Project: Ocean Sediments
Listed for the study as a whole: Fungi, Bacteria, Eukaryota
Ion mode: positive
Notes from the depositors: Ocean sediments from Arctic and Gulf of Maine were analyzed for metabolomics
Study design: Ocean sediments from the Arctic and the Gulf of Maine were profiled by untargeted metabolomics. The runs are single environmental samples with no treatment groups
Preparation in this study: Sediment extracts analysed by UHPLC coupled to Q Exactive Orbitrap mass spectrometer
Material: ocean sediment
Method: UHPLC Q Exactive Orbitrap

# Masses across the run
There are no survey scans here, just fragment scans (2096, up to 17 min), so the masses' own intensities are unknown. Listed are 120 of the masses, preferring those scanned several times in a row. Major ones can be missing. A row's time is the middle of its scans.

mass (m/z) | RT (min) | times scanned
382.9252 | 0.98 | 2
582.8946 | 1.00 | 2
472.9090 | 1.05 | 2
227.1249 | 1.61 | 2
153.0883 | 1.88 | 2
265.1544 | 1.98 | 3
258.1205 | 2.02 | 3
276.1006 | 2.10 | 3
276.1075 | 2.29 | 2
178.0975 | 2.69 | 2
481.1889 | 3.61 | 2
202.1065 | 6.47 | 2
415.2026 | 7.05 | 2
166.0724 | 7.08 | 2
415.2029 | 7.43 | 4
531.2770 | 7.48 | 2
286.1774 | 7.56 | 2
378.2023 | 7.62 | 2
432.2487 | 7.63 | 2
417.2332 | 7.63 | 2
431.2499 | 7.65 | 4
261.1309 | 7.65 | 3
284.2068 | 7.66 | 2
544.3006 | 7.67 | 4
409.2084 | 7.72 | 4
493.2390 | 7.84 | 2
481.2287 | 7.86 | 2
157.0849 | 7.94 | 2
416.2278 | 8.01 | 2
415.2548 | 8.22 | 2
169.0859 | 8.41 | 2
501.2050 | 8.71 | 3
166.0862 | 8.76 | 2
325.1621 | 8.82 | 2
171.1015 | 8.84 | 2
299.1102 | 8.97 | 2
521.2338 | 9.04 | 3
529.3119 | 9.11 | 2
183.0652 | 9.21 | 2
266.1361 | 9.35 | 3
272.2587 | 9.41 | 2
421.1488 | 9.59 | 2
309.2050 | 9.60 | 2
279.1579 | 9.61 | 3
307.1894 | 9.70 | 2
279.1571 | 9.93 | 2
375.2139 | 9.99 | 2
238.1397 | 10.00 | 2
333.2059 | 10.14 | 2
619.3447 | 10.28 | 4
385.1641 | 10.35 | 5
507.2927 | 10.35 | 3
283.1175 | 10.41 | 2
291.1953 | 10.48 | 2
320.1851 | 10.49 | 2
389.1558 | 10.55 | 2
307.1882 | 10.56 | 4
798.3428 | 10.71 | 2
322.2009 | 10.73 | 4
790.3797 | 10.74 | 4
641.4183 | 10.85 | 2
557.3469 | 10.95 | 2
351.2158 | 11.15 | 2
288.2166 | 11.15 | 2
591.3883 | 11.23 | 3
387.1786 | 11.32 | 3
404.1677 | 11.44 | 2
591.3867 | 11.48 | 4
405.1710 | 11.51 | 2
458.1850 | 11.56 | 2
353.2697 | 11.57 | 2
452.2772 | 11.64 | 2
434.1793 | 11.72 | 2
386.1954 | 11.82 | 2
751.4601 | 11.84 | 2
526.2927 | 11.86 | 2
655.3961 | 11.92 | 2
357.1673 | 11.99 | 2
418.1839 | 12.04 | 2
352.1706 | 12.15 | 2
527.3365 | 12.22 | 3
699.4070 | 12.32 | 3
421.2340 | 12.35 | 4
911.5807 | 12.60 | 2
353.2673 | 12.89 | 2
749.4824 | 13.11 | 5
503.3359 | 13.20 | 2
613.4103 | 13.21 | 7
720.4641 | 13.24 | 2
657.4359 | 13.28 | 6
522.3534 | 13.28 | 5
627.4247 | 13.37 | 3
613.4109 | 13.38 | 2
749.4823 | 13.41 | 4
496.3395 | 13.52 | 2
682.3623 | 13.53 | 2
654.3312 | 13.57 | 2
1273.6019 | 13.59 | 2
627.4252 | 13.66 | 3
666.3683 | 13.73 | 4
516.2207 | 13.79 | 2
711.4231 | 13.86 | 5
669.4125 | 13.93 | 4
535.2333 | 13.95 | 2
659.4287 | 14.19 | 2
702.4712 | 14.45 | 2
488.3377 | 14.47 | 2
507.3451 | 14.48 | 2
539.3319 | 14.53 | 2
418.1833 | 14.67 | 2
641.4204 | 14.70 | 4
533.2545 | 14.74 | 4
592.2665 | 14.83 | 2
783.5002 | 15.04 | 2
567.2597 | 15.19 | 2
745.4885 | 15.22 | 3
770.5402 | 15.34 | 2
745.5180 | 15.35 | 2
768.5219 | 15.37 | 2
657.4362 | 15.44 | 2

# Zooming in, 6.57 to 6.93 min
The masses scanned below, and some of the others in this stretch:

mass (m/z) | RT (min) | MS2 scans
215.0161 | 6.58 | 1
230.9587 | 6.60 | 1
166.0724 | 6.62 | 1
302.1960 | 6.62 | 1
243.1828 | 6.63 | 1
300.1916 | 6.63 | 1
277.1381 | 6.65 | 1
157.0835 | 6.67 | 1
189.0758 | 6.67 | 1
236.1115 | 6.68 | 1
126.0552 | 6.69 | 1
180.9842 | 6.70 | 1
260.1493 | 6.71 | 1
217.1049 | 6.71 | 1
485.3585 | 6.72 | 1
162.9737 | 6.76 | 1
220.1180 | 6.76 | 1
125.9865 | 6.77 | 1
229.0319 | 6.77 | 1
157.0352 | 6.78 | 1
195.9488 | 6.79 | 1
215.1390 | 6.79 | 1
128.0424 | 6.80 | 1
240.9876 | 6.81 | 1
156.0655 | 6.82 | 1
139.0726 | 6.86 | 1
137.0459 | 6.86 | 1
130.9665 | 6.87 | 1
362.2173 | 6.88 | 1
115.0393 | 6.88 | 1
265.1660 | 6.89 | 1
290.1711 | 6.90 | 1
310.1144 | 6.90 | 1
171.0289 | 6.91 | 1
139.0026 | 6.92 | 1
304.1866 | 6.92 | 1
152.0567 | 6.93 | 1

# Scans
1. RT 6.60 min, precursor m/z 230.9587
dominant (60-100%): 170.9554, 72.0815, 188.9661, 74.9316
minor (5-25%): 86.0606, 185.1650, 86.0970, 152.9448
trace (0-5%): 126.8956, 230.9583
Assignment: Likely inorganic or metal-containing ion. Estimated probability 0.80.

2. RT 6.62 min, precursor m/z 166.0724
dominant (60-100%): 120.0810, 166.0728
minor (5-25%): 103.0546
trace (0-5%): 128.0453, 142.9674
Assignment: Best ion formula, uncertain: C6H8N5O+. Much of the strong signal is not assigned to this ion.

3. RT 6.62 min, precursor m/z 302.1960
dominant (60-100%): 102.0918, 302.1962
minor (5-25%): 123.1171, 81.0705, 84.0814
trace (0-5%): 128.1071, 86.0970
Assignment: Tentatively CC1(C)CC(OC(=O)CCC(=O)O)CC(C)(C)N1CCO or a related isomer (C15H27NO5, [M+H]+). Estimated probability 0.52.
Candidates for C15H27NO5 [M+H]+, with the chance of each:
CC1(C)CC(OC(=O)CCC(=O)O)CC(C)(C)N1CCO: 0.34
CC1(C)CC(O)CC(C)(C)N1CCOC(=O)CCC(=O)O: 0.07
CCON1C(C)(C)CC(OC(=O)CCC(=O)O)CC1(C)C: 0.03
none of these: 0.56
Peak assignments:
81.0705: C6H9+
84.0814: C5H10N+
86.0970: C5H12N+
102.0918: C5H12NO+
123.1171: C9H15+
128.1071: C7H14NO+
302.1962: precursor

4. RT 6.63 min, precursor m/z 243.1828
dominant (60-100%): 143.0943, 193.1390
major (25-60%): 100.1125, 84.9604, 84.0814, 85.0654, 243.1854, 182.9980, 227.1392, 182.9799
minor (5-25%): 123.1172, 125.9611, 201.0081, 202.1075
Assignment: Low-mass fragments fit 123.1172 C9H15+, 100.1125 C6H14N+, 84.0814 C5H10N+.

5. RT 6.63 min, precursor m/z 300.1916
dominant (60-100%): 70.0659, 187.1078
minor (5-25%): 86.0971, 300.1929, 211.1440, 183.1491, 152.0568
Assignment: C14H26N3O4+; most likely C14H25N3O4 as [M+H]+. No structure assigned. Estimated probability 1.00. Likely class: Carboxylic acids and derivatives.
Candidates for C14H25N3O4 [M+H]+, with the chance of each:
Ile-Pro-Ala, CCC(C)C(N)C(=O)N1CCCC1C(=O)NC(C)C(=O)O: 0.16
Leu-Pro-Ala, CC(C)CC(N)C(=O)N1CCCC1C(=O)NC(C)C(=O)O: 0.11
none of these: 0.73
Peak assignments:
70.0659: C4H8N+
86.0971: C5H12N+
183.1491: C10H19N2O+
187.1078: C8H15N2O3+
211.1440: C11H19N2O2+ (loss of C3H7NO2)
300.1929: precursor

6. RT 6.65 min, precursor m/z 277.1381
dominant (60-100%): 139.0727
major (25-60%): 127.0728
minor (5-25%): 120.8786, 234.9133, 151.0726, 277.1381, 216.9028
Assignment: Ion formula C8H13N12+; adduct and structure open. Another ion of the same compound would help confirm this. Estimated probability 0.90.

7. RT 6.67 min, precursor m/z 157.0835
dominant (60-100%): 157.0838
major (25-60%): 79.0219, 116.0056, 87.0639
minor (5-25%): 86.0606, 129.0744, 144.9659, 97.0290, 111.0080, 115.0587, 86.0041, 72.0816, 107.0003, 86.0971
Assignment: Low-mass fragments fit 97.0290 C5H5O2+, 86.0606 C4H8NO+.

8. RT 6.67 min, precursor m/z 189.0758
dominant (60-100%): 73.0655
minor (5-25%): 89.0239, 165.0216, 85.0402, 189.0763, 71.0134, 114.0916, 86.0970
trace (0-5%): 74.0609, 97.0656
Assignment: Best ion formula, uncertain: C8H13O5+. The call may need more than this one scan. Estimated probability 0.83.
Peak assignments:
71.0134: C3H3O2+
73.0655: C4H9O+
89.0239: C3H5O3+
97.0656: C6H9O+ (loss of C2H4O4)
189.0763: precursor

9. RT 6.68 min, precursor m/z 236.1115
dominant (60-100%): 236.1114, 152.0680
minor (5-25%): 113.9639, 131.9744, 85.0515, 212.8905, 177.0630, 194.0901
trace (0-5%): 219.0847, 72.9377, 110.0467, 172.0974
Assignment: C6H10N11+; most likely C6H9N11 as [M+H]+. No structure assigned. Estimated probability 0.93. Likely class: Triazines.
Candidates for C6H9N11 [M+H]+, with the chance of each:
Nc1nc(N)nc(Nc2nc(N)nc(N)n2)n1: 0.43
none of these: 0.57

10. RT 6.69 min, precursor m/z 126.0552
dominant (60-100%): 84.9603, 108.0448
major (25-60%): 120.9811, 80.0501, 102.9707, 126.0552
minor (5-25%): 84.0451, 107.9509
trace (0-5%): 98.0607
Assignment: C6H8NO2+; most likely C6H7NO2 as [M+H]+. No structure assigned.

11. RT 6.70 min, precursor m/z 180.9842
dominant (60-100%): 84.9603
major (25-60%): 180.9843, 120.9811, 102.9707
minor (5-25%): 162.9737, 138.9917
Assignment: Likely calcium adduct ion: CaC3H9O4S+. Estimated probability 0.82.

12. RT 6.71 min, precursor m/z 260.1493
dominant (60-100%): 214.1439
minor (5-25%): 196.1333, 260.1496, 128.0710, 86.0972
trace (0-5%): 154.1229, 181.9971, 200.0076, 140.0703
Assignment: C12H22NO5+; most likely C12H21NO5 as [M+H]+. No structure assigned. Estimated probability 0.96. Likely class: Carboxylic acids and derivatives.
Peak assignments:
86.0972: C5H12N+
128.0710: C6H10NO2+
140.0703: C7H10NO2+
154.1229: C9H16NO+
196.1333: C11H18NO2+ (loss of CH2O2 + H2O)
214.1439: C11H20NO3+ (loss of CH2O2)
260.1496: precursor

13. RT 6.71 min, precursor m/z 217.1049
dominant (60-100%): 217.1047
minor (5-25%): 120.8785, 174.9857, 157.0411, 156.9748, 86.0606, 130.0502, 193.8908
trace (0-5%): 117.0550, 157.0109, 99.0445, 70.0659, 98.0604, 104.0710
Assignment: Low-mass fragments fit 98.0604 C5H8NO+, 86.0606 C4H8NO+.

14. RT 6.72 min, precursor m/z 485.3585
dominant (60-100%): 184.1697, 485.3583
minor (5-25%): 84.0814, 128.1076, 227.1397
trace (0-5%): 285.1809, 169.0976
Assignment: Best ion formula, uncertain: C26H49N2O6+. Estimated probability 0.50.
Candidates for C26H48N2O6 [M+H]+, with the chance of each:
CC1(C)CC(O)CC(C)(C)N1CCOC(=O)CCC(=O)OCCN1C(C)(C)CC(O)CC1(C)C (in silico): 0.16
none of these: 0.84
Peak assignments:
84.0814: C5H10N+
128.1076: C7H14NO+
169.0976: C8H13N2O2+
184.1697: C11H22NO+
227.1397: C11H19N2O3+
285.1809: C14H25N2O4+
485.3583: precursor

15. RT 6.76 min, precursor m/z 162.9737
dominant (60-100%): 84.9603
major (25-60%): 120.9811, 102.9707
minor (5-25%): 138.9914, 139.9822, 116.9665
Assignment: Likely calcium adduct ion: CaC3H7O3S+. Estimated probability 0.65.

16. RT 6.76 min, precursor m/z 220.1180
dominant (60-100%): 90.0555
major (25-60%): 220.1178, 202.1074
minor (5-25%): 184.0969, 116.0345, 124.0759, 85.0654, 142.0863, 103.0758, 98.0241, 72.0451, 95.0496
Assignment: Neutral formula C9H17NO5 ([M+H]+); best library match pantothenic acid, SMILES CC(C)(CO)C(O)C(=O)NCCC(=O)O. A positional isomer or stereoisomer could give the same spectrum. Compound class: Organic oxygen compounds / Organooxygen compounds.
Peak assignments:
72.0451: C3H6NO+
85.0654: C5H9O+
90.0555: C3H8NO2+
95.0496: C6H7O+
98.0241: C4H4NO2+
103.0758: C5H11O2+ (*C(O)C(C)(C)CO)
116.0345: C4H6NO3+ (*C(=O)NCCC(=O)O)
124.0759: C7H10NO+
142.0863: C7H12NO2+ (loss of C2H6O3)
184.0969: C9H14NO3+ (loss of 2 H2O)
202.1074: C9H16NO4+ (loss of H2O)
220.1178: precursor

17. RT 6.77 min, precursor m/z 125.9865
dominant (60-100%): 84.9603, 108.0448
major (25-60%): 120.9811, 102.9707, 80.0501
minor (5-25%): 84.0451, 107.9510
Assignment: Likely calcium adduct ion: CaC3H4NO2+. Estimated probability 0.65.

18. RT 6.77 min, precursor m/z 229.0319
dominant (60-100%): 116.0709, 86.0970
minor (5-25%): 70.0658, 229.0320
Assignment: No confident match or formula.

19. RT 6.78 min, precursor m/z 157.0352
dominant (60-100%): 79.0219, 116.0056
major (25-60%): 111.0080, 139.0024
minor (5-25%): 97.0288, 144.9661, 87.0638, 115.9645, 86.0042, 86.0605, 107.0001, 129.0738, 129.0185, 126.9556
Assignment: The ion at 79.0219 would be the monomer if this is a proton-bound dimer. Low-mass fragments fit 86.0605 C4H8NO+.

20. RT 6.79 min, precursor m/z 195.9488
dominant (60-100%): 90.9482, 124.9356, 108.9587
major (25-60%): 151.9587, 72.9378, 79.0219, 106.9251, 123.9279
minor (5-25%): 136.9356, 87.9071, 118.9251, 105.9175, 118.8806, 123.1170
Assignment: Likely inorganic or metal-containing ion. Estimated probability 0.80.

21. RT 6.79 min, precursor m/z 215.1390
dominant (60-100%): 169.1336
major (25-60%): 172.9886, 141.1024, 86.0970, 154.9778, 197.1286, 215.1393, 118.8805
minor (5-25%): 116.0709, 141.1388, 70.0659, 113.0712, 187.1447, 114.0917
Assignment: C10H19N2O3+; most likely C10H18N2O3 as [M+H]+. No structure assigned. Estimated probability 0.95.
Candidates for C10H18N2O3 [M+H]+, with the chance of each:
CC(C)CC1NC(=O)C(C(C)O)NC1=O: 0.13
3-butan-2-yl-6-(1-hydroxyethyl)piperazine-2,5-dione, CCC(C)C1NC(=O)C(C(C)O)NC1=O (in silico): 0.07
CC(C)CC1NC(C(C)C(=O)O)NC1=O: 0.03
none of these: 0.77
Peak assignments:
70.0659: C4H8N+
86.0970: C5H12N+
113.0712: C5H9N2O+
114.0917: C6H12NO+
116.0709: C5H10NO2+ (loss of C5H9NO)
141.1024: C7H13N2O+ (loss of C3H6O2)
141.1388: C8H17N2+ (loss of C2H2O3)
169.1336: C9H17N2O+ (loss of CH2O2)
187.1447: C9H19N2O2+ (loss of CO)
197.1286: C10H17N2O2+ (loss of H2O)
215.1393: precursor

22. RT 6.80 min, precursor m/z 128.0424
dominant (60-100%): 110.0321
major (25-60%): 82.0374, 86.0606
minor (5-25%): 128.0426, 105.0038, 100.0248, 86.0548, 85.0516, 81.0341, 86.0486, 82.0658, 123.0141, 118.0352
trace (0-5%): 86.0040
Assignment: Best ion formula, uncertain: C6H7O3+. The selected precursor is its M+1 isotope peak.

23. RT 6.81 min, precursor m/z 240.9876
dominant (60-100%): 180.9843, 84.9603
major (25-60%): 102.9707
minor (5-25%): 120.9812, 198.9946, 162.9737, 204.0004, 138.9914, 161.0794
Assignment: Likely inorganic or metal-containing ion. Estimated probability 0.80.

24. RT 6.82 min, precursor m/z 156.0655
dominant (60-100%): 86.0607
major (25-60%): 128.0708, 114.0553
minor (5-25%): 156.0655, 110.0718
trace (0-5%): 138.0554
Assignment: Ion formula C7H10NO3+; adduct and structure open. Estimated probability 1.00.
Peak assignments:
86.0607: C4H8NO+ (loss of C3H2O2)
114.0553: C5H8NO2+ (loss of C2H2O)
128.0708: C6H10NO2+ (loss of CO)
138.0554: C7H8NO2+ (loss of H2O)
156.0655: precursor

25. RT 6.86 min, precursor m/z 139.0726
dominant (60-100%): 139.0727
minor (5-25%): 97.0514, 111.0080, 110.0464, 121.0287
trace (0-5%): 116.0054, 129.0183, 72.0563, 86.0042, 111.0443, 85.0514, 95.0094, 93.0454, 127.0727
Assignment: Best ion formula, uncertain: C4H7N6+.

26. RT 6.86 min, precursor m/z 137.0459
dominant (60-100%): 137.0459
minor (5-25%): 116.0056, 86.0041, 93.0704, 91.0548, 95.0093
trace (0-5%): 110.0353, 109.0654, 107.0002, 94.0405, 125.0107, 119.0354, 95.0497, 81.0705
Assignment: Ion formula C5H5N4O+; adduct and structure open. This scan alone may not settle the call.

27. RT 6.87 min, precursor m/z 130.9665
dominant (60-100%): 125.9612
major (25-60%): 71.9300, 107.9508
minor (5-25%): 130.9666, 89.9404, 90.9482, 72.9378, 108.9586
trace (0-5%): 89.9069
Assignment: Likely inorganic or metal-containing ion. Estimated probability 0.80.

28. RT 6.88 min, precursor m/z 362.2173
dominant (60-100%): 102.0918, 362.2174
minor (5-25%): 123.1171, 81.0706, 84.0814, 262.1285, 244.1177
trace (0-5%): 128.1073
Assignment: Tentative formulas, best first: C17H32NO7+ 0.83. Under C17H32NO7+: assigned ions: 262.1285 C11H20NO6+, 244.1177 C11H18NO5+, 123.1171 C9H15+, 81.0706 C6H9+.

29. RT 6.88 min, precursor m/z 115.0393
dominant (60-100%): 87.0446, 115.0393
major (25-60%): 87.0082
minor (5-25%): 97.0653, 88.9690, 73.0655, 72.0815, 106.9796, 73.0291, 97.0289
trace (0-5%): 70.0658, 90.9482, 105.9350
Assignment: C5H7O3+; most likely C5H6O3 as [M+H]+. No structure assigned. This scan alone may not settle the call. Estimated probability 0.82.
Candidates for C5H6O3 [M+H]+, with the chance of each:
2,3-dihydro-1,4-dioxepin-5-one, O=C1C=COCCO1: 0.09
2H-pyran-4,5-diol, OC1=CCOC=C1O: 0.03
none of these: 0.88
Peak assignments:
73.0291: C3H5O2+ (loss of C2H2O)
87.0082: C3H3O3+ (loss of C2H4)
87.0446: C4H7O2+ (loss of CO)
97.0289: C5H5O2+ (loss of H2O)
115.0393: precursor

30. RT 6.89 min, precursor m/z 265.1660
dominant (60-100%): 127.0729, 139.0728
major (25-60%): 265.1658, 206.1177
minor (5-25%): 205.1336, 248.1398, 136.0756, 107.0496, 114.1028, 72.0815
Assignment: Precursor loses NH3 to 248.1398. Low-mass fragments fit 136.0756 C8H10NO+, 114.1028 C5H12N3+.

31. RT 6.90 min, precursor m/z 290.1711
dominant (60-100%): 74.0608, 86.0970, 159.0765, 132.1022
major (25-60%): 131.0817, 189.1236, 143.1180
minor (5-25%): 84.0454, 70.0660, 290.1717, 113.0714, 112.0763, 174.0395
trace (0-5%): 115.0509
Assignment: C12H24N3O5+; most likely C12H23N3O5 as [M+H]+. No structure assigned. Estimated probability 0.98. Likely class: Carboxylic acids and derivatives.
Candidates for C12H23N3O5 [M+H]+, with the chance of each:
Thr-Gly-Leu, CC(C)CC(NC(=O)CNC(=O)C(N)C(C)O)C(=O)O: 0.29
Thr-Gly-Ile, CCC(C)C(NC(=O)CNC(=O)C(N)C(C)O)C(=O)O: 0.13
none of these: 0.58
Peak assignments:
70.0660: C4H8N+
74.0608: C3H8NO+
84.0454: C4H6NO+
86.0970: C5H12N+
112.0763: C6H10NO+
113.0714: C5H9N2O+
115.0509: C4H7N2O2+
131.0817: C5H11N2O2+
132.1022: C6H14NO2+
143.1180: C7H15N2O+
159.0765: C6H11N2O3+
174.0395: C6H8NO5+
189.1236: C8H17N2O3+
290.1717: precursor

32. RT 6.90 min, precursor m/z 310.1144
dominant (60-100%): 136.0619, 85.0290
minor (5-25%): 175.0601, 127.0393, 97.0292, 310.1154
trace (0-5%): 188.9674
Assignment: C12H16N5O5+; most likely C12H15N5O5 as [M+H]+. No structure assigned. Estimated probability 0.99. Likely class: Purine nucleosides.
Candidates for C12H15N5O5 [M+H]+, with the chance of each:
CC(=O)OC1C(O)C(CO)OC1n1cnc2c(N)ncnc21: 0.24
CC(=O)OC1C(CO)OC(n2cnc3c(N)ncnc32)C1O: 0.16
none of these: 0.60
Peak assignments:
85.0290: C4H5O2+
97.0292: C5H5O2+
127.0393: C6H7O3+
136.0619: C5H6N5+
175.0601: C7H11O5+
310.1154: precursor

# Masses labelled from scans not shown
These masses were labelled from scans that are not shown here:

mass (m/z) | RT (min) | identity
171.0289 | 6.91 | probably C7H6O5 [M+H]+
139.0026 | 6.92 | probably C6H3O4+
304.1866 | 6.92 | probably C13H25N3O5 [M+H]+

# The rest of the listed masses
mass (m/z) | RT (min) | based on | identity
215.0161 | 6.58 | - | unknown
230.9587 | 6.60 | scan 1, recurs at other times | probably an inorganic or metal-containing ion (perhaps background, or a peak's tail)
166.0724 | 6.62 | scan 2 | tentatively C6H8N5O+ (the spectrum may be mixed)
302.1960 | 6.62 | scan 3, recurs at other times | tentatively CC1(C)CC(OC(=O)CCC(=O)O)CC(C)(C)N1CCO or an isomer, C15H27NO5 [M+H]+, usually a lab contaminant (perhaps background, or a peak's tail)
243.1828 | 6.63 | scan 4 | unknown
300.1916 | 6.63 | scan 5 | probably C14H25N3O4 [M+H]+
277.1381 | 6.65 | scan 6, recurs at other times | probably C8H13N12+ (perhaps background, or a peak's tail)
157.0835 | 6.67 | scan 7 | unknown
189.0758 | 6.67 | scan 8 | tentatively C8H13O5+
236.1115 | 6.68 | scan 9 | probably C6H9N11 [M+H]+
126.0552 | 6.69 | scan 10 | probably C6H7NO2 [M+H]+
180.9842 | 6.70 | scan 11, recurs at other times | probably a calcium adduct ion (perhaps background, or a peak's tail)
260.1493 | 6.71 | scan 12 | probably C12H21NO5 [M+H]+
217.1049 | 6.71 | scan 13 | unknown
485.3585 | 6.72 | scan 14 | tentatively C26H49N2O6+
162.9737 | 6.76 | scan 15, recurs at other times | probably a calcium adduct ion (perhaps background, or a peak's tail)
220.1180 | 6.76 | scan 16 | putatively pantothenic acid, C9H17NO5 [M+H]+
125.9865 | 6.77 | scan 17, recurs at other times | probably a calcium adduct ion (perhaps background, or a peak's tail)
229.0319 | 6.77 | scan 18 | unknown
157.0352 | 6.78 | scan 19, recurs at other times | unknown (perhaps background, or a peak's tail)
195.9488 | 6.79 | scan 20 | probably an inorganic or metal-containing ion
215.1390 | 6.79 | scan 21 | probably C10H18N2O3 [M+H]+
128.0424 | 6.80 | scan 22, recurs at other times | perhaps an isotope peak of C6H7O3+ (perhaps background, or a peak's tail)
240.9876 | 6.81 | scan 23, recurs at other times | probably an inorganic or metal-containing ion (perhaps background, or a peak's tail)
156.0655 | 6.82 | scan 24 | C7H10NO3+
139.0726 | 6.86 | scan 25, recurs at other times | tentatively C4H7N6+ (perhaps background, or a peak's tail)
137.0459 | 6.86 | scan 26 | probably C5H5N4O+
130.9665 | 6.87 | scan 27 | probably an inorganic or metal-containing ion
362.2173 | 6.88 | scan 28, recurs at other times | unknown (perhaps background, or a peak's tail)
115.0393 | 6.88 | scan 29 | probably C5H6O3 [M+H]+
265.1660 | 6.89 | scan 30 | unknown
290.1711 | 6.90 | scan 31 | probably C12H23N3O5 [M+H]+
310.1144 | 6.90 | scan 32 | probably C12H15N5O5 [M+H]+
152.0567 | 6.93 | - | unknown